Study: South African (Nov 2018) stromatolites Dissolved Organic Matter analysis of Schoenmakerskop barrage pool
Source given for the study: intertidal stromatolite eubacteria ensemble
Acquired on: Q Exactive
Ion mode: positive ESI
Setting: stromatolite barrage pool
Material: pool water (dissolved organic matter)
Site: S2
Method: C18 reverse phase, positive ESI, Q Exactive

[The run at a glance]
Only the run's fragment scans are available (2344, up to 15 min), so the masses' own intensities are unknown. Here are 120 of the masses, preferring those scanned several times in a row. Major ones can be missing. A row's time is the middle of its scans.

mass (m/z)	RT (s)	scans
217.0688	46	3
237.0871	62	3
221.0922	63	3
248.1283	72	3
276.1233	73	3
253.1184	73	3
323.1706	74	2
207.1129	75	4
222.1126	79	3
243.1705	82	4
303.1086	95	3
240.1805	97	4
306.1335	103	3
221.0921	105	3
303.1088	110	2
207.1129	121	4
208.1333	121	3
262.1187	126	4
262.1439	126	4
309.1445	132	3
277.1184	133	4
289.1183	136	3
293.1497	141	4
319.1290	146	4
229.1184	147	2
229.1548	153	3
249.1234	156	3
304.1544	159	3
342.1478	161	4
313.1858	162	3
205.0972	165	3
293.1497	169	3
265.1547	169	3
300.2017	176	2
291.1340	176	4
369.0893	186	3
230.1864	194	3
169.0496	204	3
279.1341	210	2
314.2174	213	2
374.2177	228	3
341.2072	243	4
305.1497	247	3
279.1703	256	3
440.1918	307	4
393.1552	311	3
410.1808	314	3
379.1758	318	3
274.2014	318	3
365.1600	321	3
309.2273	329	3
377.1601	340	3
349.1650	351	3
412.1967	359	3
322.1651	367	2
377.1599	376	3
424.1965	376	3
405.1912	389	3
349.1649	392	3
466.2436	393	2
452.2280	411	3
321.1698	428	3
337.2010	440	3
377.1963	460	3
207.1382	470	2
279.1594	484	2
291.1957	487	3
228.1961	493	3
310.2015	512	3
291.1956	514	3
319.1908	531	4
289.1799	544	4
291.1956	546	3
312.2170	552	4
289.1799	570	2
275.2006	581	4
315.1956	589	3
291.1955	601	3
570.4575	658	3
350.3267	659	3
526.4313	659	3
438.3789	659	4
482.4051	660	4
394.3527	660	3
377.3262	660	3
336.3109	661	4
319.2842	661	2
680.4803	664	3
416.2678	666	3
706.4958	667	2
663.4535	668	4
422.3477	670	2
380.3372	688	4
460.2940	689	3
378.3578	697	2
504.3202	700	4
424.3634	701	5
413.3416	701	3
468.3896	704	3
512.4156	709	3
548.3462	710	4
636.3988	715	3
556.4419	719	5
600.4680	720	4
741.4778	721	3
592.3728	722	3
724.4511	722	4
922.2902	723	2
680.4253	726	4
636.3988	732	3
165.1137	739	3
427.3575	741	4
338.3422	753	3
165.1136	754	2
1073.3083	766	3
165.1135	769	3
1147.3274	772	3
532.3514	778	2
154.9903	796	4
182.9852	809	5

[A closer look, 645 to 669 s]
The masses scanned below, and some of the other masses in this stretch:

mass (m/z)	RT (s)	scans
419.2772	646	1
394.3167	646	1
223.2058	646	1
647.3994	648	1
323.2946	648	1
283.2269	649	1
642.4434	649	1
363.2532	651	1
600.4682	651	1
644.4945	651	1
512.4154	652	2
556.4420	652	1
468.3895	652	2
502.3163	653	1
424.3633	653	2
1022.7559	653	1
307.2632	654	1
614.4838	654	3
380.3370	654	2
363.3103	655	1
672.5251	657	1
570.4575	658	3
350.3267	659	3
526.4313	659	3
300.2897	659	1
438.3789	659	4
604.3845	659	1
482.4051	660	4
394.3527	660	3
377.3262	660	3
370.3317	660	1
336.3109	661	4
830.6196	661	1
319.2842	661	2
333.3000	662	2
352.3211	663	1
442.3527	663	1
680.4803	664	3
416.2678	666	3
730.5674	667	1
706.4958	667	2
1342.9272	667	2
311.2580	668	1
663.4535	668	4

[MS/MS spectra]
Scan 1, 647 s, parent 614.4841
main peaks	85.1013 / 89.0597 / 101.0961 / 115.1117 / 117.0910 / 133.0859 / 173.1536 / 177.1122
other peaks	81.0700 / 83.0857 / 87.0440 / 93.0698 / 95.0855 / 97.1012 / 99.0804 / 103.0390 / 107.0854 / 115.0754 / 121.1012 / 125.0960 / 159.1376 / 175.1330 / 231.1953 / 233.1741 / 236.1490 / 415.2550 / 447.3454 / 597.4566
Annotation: C31H68NO10+; most likely C31H64O10 as [M+NH4]+. No structure assigned. (p = 0.95). Likely class: Organooxygen compounds.
Structure candidates for C31H64O10 [M+NH4]+, most likely first:
  0.43 CCCCOCC(C)OCC(C)OCC(C)OCC(C)OCC(C)OCC(C)OCC(C)OCC(C)OCC(C)O
  0.14 CCCCOC(C)COC(C)COC(C)COC(C)COC(C)COC(C)COC(C)COC(C)COC(C)CO
  0.43 other
Peak assignments:
  81.0700 C6H9+
  83.0857 C6H11+
  85.1013 C6H13+
  87.0440 C4H7O2+
  89.0597 C4H9O2+
  93.0698 C7H9+
  95.0855 C7H11+
  97.1012 C7H13+
  99.0804 C6H11O+
  101.0961 C6H13O+
  103.0390 C4H7O3+
  107.0854 C8H11+
  115.0754 C6H11O2+
  115.1117 C7H15O+
  117.0910 C6H13O2+
  125.0960 C8H13O+
  133.0859 C6H13O3+
  159.1376 C9H19O2+
  173.1536 C10H21O2+
  175.1330 C9H19O3+
  177.1122 C8H17O4+
  231.1953 C13H27O3+
  233.1741 C12H25O4+
  236.1490 C10H22NO5+
  597.4566 C31H65O10+ (NH3 lost)

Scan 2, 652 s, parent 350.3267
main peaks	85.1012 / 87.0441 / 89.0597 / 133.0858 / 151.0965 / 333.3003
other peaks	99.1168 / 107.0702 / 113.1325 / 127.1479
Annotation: C19H44NO4+; most likely C19H40O4 as [M+NH4]+. No structure assigned. (p = 0.94). Likely class: Organooxygen compounds.
Structure candidates for C19H40O4 [M+NH4]+, most likely first:
  0.46 2-[2-(2-tridecoxyethoxy)ethoxy]ethanol, CCCCCCCCCCCCCOCCOCCOCCO
  0.05 2-[2-[2-(11-methyldodecoxy)ethoxy]ethoxy]ethanol, CC(C)CCCCCCCCCCOCCOCCOCCO
  0.03 CCCCCCCCCCCCOCCCOCCOCCO (in silico)
  0.46 other
Peak assignments:
  85.1012 C6H13+
  87.0441 C4H7O2+
  99.1168 C7H15+
  107.0702 C4H11O3+
  151.0965 C6H15O4+
  333.3003 C19H41O4+ (NH3 lost)

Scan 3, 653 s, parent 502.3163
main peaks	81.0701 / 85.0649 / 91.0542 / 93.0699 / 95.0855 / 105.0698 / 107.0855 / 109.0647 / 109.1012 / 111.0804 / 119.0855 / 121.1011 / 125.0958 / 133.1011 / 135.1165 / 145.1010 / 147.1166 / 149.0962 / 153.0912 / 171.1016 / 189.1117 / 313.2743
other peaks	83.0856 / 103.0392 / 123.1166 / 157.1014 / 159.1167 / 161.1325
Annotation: The ion is C29H44NO6+. (p = 0.97).
Peak assignments:
  81.0701 C6H9+
  83.0856 C6H11+
  85.0649 C5H9O+
  91.0542 C7H7+
  93.0699 C7H9+
  95.0855 C7H11+
  103.0392 C4H7O3+
  105.0698 C8H9+
  107.0855 C8H11+
  109.0647 C7H9O+
  109.1012 C8H13+
  111.0804 C7H11O+
  119.0855 C9H11+
  123.1166 C9H15+
  125.0958 C8H13O+
  133.1011 C10H13+
  135.1165 C10H15+
  145.1010 C11H13+
  147.1166 C11H15+
  149.0962 C10H13O+
  153.0912 C9H13O2+
  157.1014 C12H13+
  159.1167 C12H15+
  161.1325 C12H17+
  171.1016 C9H15O3+
  189.1117 C9H17O4+
  313.2743 C19H37O3+

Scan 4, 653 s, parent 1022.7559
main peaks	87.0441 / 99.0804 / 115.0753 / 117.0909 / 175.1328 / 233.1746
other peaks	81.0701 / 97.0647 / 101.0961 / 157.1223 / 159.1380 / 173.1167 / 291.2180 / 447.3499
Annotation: [M+NH4]+ of C51H104O18; best candidate, uncertain: CC(O)COC(C)COC(C)COC(C)COC(C)COC(C)COC(C)COC(C)COC(C)COC(C)COC(C)COC(C)COC(C)COC(C)COC(C)COC(C)COC(C)CO. (p = 0.61).
Structure candidates for C51H104O18 [M+NH4]+, most likely first:
  0.61 CC(O)COC(C)COC(C)COC(C)COC(C)COC(C)COC(C)COC(C)COC(C)COC(C)COC(C)COC(C)COC(C)COC(C)COC(C)COC(C)COC(C)CO
  0.39 other
Peak assignments:
  81.0701 C6H9+
  87.0441 C4H7O2+
  97.0647 C6H9O+
  99.0804 C6H11O+
  101.0961 C6H13O+
  115.0753 C6H11O2+
  117.0909 C6H13O2+
  157.1223 C9H17O2+
  159.1380 C9H19O2+
  175.1328 C9H19O3+
  233.1746 C12H25O4+

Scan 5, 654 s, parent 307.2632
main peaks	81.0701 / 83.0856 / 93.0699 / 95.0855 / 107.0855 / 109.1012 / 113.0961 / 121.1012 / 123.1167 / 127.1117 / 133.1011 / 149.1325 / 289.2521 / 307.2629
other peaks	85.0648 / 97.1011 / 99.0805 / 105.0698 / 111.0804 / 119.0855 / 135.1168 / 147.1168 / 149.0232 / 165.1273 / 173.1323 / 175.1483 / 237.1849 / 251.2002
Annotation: C20H35O2+; most likely C20H34O2 as [M+H]+. No structure assigned. (p = 0.84).
Peak assignments:
  81.0701 C6H9+
  83.0856 C6H11+
  85.0648 C5H9O+
  93.0699 C7H9+
  95.0855 C7H11+
  97.1011 C7H13+
  99.0805 C6H11O+
  105.0698 C8H9+
  107.0855 C8H11+
  109.1012 C8H13+
  111.0804 C7H11O+
  113.0961 C7H13O+
  119.0855 C9H11+
  123.1167 C9H15+
  127.1117 C8H15O+
  133.1011 C10H13+
  135.1168 C10H15+
  147.1168 C11H15+
  149.1325 C11H17+
  165.1273 C11H17O+
  175.1483 C13H19+
  237.1849 C15H25O2+ (C5H10 lost)
  251.2002 C16H27O2+ (C4H8 lost)
  289.2521 C20H33O+ (H2O lost)
  307.2629 C20H35O2+ (precursor)

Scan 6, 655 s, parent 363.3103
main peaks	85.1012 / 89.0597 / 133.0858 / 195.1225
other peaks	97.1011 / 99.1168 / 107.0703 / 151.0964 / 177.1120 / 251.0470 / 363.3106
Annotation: The ion is C20H43O5+. (p = 1.00). Likely class: Organooxygen compounds.
Peak assignments:
  85.1012 C6H13+
  107.0703 C4H11O3+
  151.0964 C6H15O4+
  195.1225 C8H19O5+
  363.3106 C20H43O5+ (precursor)

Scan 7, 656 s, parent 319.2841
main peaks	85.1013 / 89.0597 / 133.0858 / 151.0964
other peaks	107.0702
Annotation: Neutral formula C18H38O4 ([M+H]+); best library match Triethylene Glycol Monododecyl Ether, SMILES CCCCCCCCCCCCOCCOCCOCCO. Chain isomers are possible.
Peak assignments:
  85.1013 C6H13+
  107.0702 C4H11O3+
  151.0964 C6H15O4+

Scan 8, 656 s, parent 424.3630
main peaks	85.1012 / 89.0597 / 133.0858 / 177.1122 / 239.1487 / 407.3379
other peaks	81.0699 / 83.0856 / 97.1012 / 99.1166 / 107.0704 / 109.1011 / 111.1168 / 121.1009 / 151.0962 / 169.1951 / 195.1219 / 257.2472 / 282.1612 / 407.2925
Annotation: [M+NH4]+ of C22H46O6; a weak lead is Laureth-5, CCCCCCCCCCCCOCCOCCOCCOCCOCCO or something close to it. (p = 0.54). Likely class: Organooxygen compounds.
Peak assignments:
  85.1012 C6H13+
  151.0962 C6H15O4+
  239.1487 C10H23O6+

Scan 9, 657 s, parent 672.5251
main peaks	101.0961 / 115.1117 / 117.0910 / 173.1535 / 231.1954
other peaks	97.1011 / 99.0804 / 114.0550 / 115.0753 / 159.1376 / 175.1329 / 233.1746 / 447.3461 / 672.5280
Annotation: C34H74NO11+; most likely C34H70O11 as [M+NH4]+. No structure assigned. (p = 0.95). Likely class: Organooxygen compounds.
Structure candidates for C34H70O11 [M+NH4]+, most likely first:
  0.15 CCCCOC(C)COC(C)COC(C)COC(C)COC(C)COC(C)COC(C)COC(C)COC(C)COC(C)CO
  0.12 CCCCOCC(C)OCC(C)OCC(C)OCC(C)OCC(C)OCC(C)OCC(C)OCC(C)OCC(C)OCC(C)O (in silico)
  0.73 other
Peak assignments:
  101.0961 C6H13O+
  115.1117 C7H15O+
  117.0910 C6H13O2+
  173.1535 C10H21O2+
  175.1329 C9H19O3+
  231.1954 C13H27O3+
  672.5280 C34H74NO11+ (precursor)

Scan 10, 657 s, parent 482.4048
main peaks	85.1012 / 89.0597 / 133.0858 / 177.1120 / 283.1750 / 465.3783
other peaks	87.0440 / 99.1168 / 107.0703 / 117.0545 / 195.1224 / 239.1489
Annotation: C25H56NO7+; most likely C25H52O7 as [M+NH4]+. No structure assigned. (p = 0.87). Likely class: Organooxygen compounds.
Structure candidates for C25H52O7 [M+NH4]+, most likely first:
  0.27 CCCCCCCCCCCCCOCCOCCOCCOCCOCCOCCO
  0.08 CCCCCCCCCCCC(C)OCCOCCOCCOCCOCCOCCO (in silico)
  0.65 other
Peak assignments:
  85.1012 C6H13+
  195.1224 C8H19O5+
  239.1489 C10H23O6+
  283.1750 C12H27O7+
  465.3783 C25H53O7+ (NH3 lost)

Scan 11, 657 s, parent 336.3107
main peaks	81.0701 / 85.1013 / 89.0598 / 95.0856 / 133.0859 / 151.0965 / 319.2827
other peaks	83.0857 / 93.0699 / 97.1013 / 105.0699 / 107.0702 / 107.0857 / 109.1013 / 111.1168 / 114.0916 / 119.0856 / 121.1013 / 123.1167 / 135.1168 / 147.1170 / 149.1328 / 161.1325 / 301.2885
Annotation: Comes out with scan 7, and together they fit one molecule, C18H38O4, as [M+H]+ there and [M+NH4]+ here. [M+NH4]+ of C18H38O4; a weak lead is Triethylene Glycol Monododecyl Ether, CCCCCCCCCCCCOCCOCCOCCO or something close to it. (p = 0.70). Likely class: Organooxygen compounds.
Peak assignments:
  81.0701 C6H9+
  83.0857 C6H11+
  85.1013 C6H13+
  95.0856 C7H11+
  97.1013 C7H13+
  107.0702 C4H11O3+
  109.1013 C8H13+
  123.1167 C9H15+
  151.0965 C6H15O4+

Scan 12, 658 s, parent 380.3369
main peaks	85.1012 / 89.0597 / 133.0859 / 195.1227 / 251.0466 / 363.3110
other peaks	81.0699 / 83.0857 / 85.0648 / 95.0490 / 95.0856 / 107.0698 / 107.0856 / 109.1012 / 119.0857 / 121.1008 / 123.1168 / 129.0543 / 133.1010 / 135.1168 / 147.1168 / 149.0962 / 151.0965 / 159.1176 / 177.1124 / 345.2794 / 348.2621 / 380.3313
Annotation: [M+NH4]+ of C20H42O5; a weak lead is 3,6,9,12-Tetraoxatetracosan-1-ol, CCCCCCCCCCCCOCCOCCOCCOCCO or something close to it. (p = 0.70). Likely class: Organooxygen compounds.
Peak assignments:
  81.0699 C6H9+
  85.0648 C5H9O+
  85.1012 C6H13+
  95.0490 C6H7O+
  95.0856 C7H11+
  107.0698 C4H11O3+
  107.0856 C8H11+
  109.1012 C8H13+
  119.0857 C9H11+
  123.1168 C9H15+
  133.1010 C10H13+
  135.1168 C10H15+
  147.1168 C11H15+
  151.0965 C6H15O4+
  195.1227 C8H19O5+
  363.3110 C20H43O5+ (NH3 lost)

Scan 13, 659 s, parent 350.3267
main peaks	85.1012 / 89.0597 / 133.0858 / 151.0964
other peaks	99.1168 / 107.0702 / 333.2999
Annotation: [M+NH4]+ of C19H40O4; a weak lead is 2-[2-(2-tridecoxyethoxy)ethoxy]ethanol, CCCCCCCCCCCCCOCCOCCOCCO or something close to it. (p = 0.57). Likely class: Organooxygen compounds.
Peak assignments:
  85.1012 C6H13+
  107.0702 C4H11O3+
  151.0964 C6H15O4+
  333.2999 C19H41O4+ (NH3 lost)

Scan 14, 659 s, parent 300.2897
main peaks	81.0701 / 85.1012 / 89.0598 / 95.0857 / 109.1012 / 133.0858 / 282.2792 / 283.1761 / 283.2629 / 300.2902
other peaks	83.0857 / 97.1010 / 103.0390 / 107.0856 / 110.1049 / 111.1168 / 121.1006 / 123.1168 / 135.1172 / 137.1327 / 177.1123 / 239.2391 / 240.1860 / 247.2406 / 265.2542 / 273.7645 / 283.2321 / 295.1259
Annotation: The ion is C18H38NO2+. (p = 1.00). Likely class: Organonitrogen compounds. May be an in-source fragment.
Peak assignments:
  81.0701 C6H9+
  83.0857 C6H11+
  85.1012 C6H13+
  95.0857 C7H11+
  97.1010 C7H13+
  109.1012 C8H13+
  111.1168 C8H15+
  123.1168 C9H15+
  137.1327 C10H17+
  282.2792 C18H36NO+ (H2O lost)
  283.2629 C18H35O2+ (NH3 lost)
  300.2902 C18H38NO2+ (precursor)

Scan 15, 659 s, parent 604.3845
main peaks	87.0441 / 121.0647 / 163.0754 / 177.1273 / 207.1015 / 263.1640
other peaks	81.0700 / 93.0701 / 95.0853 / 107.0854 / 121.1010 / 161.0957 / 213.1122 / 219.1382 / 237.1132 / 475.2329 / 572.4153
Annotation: [M+NH4]+ of C34H50O8, probably Cc1cc(CCC(=O)OCCOCCOCCOC(=O)CCc2cc(C)c(O)c(C(C)(C)C)c2)cc(C(C)(C)C)c1O. (p = 0.83). Likely class: Benzene and substituted derivatives.
Structure candidates for C34H50O8 [M+NH4]+, most likely first:
  0.83 Cc1cc(CCC(=O)OCCOCCOCCOC(=O)CCc2cc(C)c(O)c(C(C)(C)C)c2)cc(C(C)(C)C)c1O
  0.17 other
Peak assignments:
  87.0441 C4H7O2+
  121.0647 C8H9O+
  163.0754 C10H11O2+
  177.1273 C12H17O+ from *Cc1cc(C)c(O)c(C(C)(C)C)c1
  207.1015 C12H15O3+
  219.1382 C14H19O2+ from *C(=O)CCc1cc(C)c(O)c(C(C)(C)C)c1
  263.1640 C16H23O3+ from *CCOC(=O)CCc1cc(C)c(O)c(C(C)(C)C)c1

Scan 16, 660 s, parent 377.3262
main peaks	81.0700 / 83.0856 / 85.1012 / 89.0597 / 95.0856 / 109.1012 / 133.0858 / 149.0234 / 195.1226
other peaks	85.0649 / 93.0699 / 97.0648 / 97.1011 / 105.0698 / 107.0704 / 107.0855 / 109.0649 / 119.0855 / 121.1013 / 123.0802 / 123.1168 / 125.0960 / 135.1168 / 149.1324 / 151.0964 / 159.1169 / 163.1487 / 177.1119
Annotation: [M+H]+ of C21H44O5; a weak lead is 2-[2-[2-(2-tridecoxyethoxy)ethoxy]ethoxy]ethanol, CCCCCCCCCCCCCOCCOCCOCCOCCO or something close to it. (p = 0.59). Likely class: Organooxygen compounds.
Peak assignments:
  81.0700 C6H9+
  83.0856 C6H11+
  85.0649 C5H9O+
  85.1012 C6H13+
  93.0699 C7H9+
  95.0856 C7H11+
  97.1011 C7H13+
  105.0698 C8H9+
  107.0704 C4H11O3+
  107.0855 C8H11+
  109.1012 C8H13+
  119.0855 C9H11+
  123.1168 C9H15+
  125.0960 C8H13O+
  135.1168 C10H15+
  149.1324 C11H17+
  151.0964 C6H15O4+
  159.1169 C12H15+
  163.1487 C12H19+
  195.1226 C8H19O5+

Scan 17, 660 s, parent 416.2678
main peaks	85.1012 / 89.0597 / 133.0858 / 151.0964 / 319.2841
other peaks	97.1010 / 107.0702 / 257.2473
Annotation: Likely 2-[2-(2-dodecoxyethoxy)ethoxy]ethyl hydrogen sulfate, CCCCCCCCCCCCOCCOCCOCCOS(=O)(=O)O or a close isomer (C18H38O7S, [M+NH4]+). (p = 0.70). Likely class: Organic sulfuric acids and derivatives.
Peak assignments:
  85.1012 C6H13+
  89.0597 C4H9O2+
  107.0702 C4H11O3+
  133.0858 C6H13O3+
  151.0964 C6H15O4+
  319.2841 C18H39O4+ (H3NO3S lost)

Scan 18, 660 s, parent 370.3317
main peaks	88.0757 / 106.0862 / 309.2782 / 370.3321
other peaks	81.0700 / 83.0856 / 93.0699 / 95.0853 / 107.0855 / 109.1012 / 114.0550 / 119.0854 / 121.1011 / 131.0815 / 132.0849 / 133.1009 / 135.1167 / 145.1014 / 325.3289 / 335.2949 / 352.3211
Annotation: Likely the lipid FA 18:1 amide of diethanolamine (C22H43NO3, [M+H]+). (p = 0.87).
Peak assignments:
  81.0700 C6H9+
  88.0757 C4H10NO+
  95.0853 C7H11+
  106.0862 C4H12NO2+
  114.0550 C5H8NO2+
  309.2782 C20H37O2+ (C2H7NO lost)
  335.2949 C22H39O2+ (H2O + NH3 lost)
  352.3211 C22H42NO2+ (H2O lost)
  370.3321 C22H44NO3+ (precursor)

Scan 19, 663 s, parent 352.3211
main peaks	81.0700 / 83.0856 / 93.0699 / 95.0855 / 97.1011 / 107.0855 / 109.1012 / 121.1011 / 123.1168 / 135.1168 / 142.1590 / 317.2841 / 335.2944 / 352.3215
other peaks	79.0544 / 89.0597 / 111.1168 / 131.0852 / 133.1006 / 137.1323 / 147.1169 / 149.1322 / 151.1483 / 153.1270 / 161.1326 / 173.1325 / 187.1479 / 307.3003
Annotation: Appears at about the same time as scan 18, and together they fit one molecule, C22H43NO3, as [M+H]+ there and [M+H-H2O]+ here. That would make the ion C22H42NO2+.
Peak assignments:
  79.0544 C6H7+
  81.0700 C6H9+
  83.0856 C6H11+
  93.0699 C7H9+
  95.0855 C7H11+
  97.1011 C7H13+
  107.0855 C8H11+
  109.1012 C8H13+
  111.1168 C8H15+
  123.1168 C9H15+
  131.0852 C10H11+
  133.1006 C10H13+
  135.1168 C10H15+
  137.1323 C10H17+
  147.1169 C11H15+
  149.1322 C11H17+
  151.1483 C11H19+
  153.1270 C10H17O+
  161.1326 C12H17+
  173.1325 C13H17+
  187.1479 C14H19+
  307.3003 C21H39O+ (CH3NO lost)
  317.2841 C22H37O+ (H2O + NH3 lost)
  335.2944 C22H39O2+ (NH3 lost)
  352.3215 C22H42NO2+ (precursor)

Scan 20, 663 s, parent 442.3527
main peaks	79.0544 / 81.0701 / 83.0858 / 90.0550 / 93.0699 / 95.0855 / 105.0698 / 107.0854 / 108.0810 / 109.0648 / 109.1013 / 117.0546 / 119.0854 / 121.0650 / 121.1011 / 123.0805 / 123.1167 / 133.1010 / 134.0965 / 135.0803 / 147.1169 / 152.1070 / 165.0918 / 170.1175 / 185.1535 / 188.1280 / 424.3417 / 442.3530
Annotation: The ion is C25H48NO5+. (p = 0.93).
Peak assignments:
  79.0544 C6H7+
  81.0701 C6H9+
  83.0858 C6H11+
  90.0550 C3H8NO2+
  93.0699 C7H9+
  95.0855 C7H11+
  105.0698 C8H9+
  107.0854 C8H11+
  108.0810 C7H10N+
  109.0648 C7H9O+
  109.1013 C8H13+
  117.0546 C5H9O3+
  119.0854 C9H11+
  121.0650 C8H9O+
  123.0805 C8H11O+
  123.1167 C9H15+
  133.1010 C10H13+
  134.0965 C9H12N+
  135.0803 C9H11O+
  147.1169 C11H15+
  152.1070 C9H14NO+
  165.0918 C10H13O2+
  170.1175 C9H16NO2+
  185.1535 C11H21O2+
  188.1280 C9H18NO3+
  424.3417 C25H46NO4+ (H2O lost)
  442.3530 C25H48NO5+ (precursor)

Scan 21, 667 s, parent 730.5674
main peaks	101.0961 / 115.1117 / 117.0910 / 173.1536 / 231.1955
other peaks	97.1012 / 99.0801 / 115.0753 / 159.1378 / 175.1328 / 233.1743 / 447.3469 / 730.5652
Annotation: C37H80NO12+; most likely C37H76O12 as [M+NH4]+. No structure assigned. (p = 0.91). Likely class: Organooxygen compounds.
Structure candidates for C37H76O12 [M+NH4]+, most likely first:
  0.38 CCCCOCC(C)OCC(C)OCC(C)OCC(C)OCC(C)OCC(C)OCC(C)OCC(C)OCC(C)OCC(C)OCC(C)O
  0.13 CCCCOC(C)COC(C)COC(C)COC(C)COC(C)COC(C)COC(C)COC(C)COC(C)COC(C)COC(C)CO
  0.03 CCCCOCCCOCCCOCCCOCCCOCCCOCCCOCCCOCCCOCCCOCCCOCCCO
  0.46 other
Peak assignments:
  101.0961 C6H13O+
  115.0753 C6H11O2+
  115.1117 C7H15O+
  117.0910 C6H13O2+
  173.1536 C10H21O2+
  175.1328 C9H19O3+
  231.1955 C13H27O3+
  730.5652 C37H80NO12+ (precursor)

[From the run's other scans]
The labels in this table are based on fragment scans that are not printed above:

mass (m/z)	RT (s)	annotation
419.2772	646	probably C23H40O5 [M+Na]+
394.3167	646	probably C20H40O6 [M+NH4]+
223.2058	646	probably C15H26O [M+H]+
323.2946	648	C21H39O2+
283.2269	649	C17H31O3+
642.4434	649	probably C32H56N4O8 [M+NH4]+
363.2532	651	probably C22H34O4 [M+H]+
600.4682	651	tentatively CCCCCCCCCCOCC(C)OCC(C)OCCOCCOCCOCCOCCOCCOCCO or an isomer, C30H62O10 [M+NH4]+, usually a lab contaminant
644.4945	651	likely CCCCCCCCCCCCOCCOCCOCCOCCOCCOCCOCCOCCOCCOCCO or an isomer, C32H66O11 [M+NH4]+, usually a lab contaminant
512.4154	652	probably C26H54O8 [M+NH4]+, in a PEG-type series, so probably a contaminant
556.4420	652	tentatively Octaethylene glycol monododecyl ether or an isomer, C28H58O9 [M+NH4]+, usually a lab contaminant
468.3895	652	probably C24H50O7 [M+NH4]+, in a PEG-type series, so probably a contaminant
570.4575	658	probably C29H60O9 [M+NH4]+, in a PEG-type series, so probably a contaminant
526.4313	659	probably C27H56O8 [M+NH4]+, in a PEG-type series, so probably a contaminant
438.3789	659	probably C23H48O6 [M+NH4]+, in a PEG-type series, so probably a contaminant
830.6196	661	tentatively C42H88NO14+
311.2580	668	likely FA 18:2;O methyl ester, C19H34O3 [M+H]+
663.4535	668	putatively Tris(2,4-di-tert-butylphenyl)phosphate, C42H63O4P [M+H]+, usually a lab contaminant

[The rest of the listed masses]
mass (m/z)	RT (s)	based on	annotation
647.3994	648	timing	probably [M+Na]+ of the molecule that gives 642.4434 (C32H56N4O8)
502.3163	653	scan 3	C29H44NO6+
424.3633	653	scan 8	tentatively Laureth-5 or an isomer, C22H46O6 [M+NH4]+, usually a lab contaminant
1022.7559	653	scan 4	tentatively CC(O)COC(C)COC(C)COC(C)COC(C)COC(C)COC(C)COC(C)COC(C)COC(C)COC(C)COC(C)COC(C)COC(C)COC(C)COC(C)COC(C)CO, C51H104O18 [M+NH4]+, usually a lab contaminant
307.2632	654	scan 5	probably C20H34O2 [M+H]+
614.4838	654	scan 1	probably C31H64O10 [M+NH4]+
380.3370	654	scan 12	tentatively 3,6,9,12-Tetraoxatetracosan-1-ol or an isomer, C20H42O5 [M+NH4]+, usually a lab contaminant
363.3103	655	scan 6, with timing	probably [M+H]+ of the molecule that gives 380.3370 (tentatively 3,6,9,12-Tetraoxatetracosan-1-ol or an isomer), usually a lab contaminant
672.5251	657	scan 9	probably C34H70O11 [M+NH4]+
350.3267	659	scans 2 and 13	tentatively 2-[2-(2-tridecoxyethoxy)ethoxy]ethanol or an isomer, C19H40O4 [M+NH4]+, usually a lab contaminant
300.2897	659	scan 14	C18H38NO2+
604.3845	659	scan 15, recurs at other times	likely Cc1cc(CCC(=O)OCCOCCOCCOC(=O)CCc2cc(C)c(O)c(C(C)(C)C)c2)cc(C(C)(C)C)c1O, C34H50O8 [M+NH4]+, usually a lab contaminant (perhaps background, or a peak's tail)
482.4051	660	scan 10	probably C25H52O7 [M+NH4]+, in a PEG-type series, so probably a contaminant
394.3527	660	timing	probably [M+NH4]+ of the molecule that gives 377.3262 (C21H44O5), usually a lab contaminant
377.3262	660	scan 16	tentatively 2-[2-[2-(2-tridecoxyethoxy)ethoxy]ethoxy]ethanol or an isomer, C21H44O5 [M+H]+, usually a lab contaminant
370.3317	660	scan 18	likely FA 18:1 amide of diethanolamine, C22H43NO3 [M+H]+, usually a lab contaminant
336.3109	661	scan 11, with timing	probably [M+NH4]+ of the molecule that gives 319.2842 (putatively Triethylene Glycol Monododecyl Ether or an isomer), usually a lab contaminant
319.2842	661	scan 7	putatively Triethylene Glycol Monododecyl Ether or an isomer, C18H38O4 [M+H]+, usually a lab contaminant
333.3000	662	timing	probably [M+H]+ of the molecule that gives 350.3267 (tentatively 2-[2-(2-tridecoxyethoxy)ethoxy]ethanol or an isomer), usually a lab contaminant
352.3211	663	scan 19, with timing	probably [M+H-H2O]+ of the molecule that gives 370.3317 (likely FA 18:1 amide of diethanolamine), usually a lab contaminant
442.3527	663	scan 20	C25H48NO5+
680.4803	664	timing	probably [M+NH4]+ of the molecule that gives 663.4535 (putatively Tris(2,4-di-tert-butylphenyl)phosphate), usually a lab contaminant
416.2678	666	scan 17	likely 2-[2-(2-dodecoxyethoxy)ethoxy]ethyl hydrogen sulfate or an isomer, C18H38O7S [M+NH4]+, usually a lab contaminant
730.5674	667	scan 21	probably C37H76O12 [M+NH4]+
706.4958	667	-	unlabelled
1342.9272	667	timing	probably [2M+NH4]+ of the molecule that gives 663.4535 (putatively Tris(2,4-di-tert-butylphenyl)phosphate), usually a lab contaminant

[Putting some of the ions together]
- At 649 s, 2 masses probably come from one molecule, C32H56N4O8: 642.4434 [M+NH4]+ and 647.3994 [M+Na]+.
- At 654 s, 2 masses probably come from one molecule, tentatively 3,6,9,12-Tetraoxatetracosan-1-ol or an isomer (C20H42O5), usually a lab contaminant: 380.3370 [M+NH4]+ and 363.3103 [M+H]+.
- At 659 s, 2 masses probably come from one molecule, tentatively 2-[2-(2-tridecoxyethoxy)ethoxy]ethanol or an isomer (C19H40O4), usually a lab contaminant: 350.3267 [M+NH4]+ and 333.3000 [M+H]+.
- At 660 s, 2 masses probably come from one molecule, tentatively 2-[2-[2-(2-tridecoxyethoxy)ethoxy]ethoxy]ethanol or an isomer (C21H44O5), usually a lab contaminant: 377.3262 [M+H]+ and 394.3527 [M+NH4]+.
- At 660 s, 2 masses probably come from one molecule, likely FA 18:1 amide of diethanolamine (C22H43NO3), usually a lab contaminant: 370.3317 [M+H]+ and 352.3211 [M+H-H2O]+.
- At 661 s, 2 masses probably come from one molecule, putatively Triethylene Glycol Monododecyl Ether or an isomer (C18H38O4), usually a lab contaminant: 319.2842 [M+H]+ and 336.3109 [M+NH4]+.
- At 668 s, 3 masses probably come from one molecule, putatively Tris(2,4-di-tert-butylphenyl)phosphate (C42H63O4P), usually a lab contaminant: 663.4535 [M+H]+, 680.4803 [M+NH4]+ and 1342.9272 [2M+NH4]+.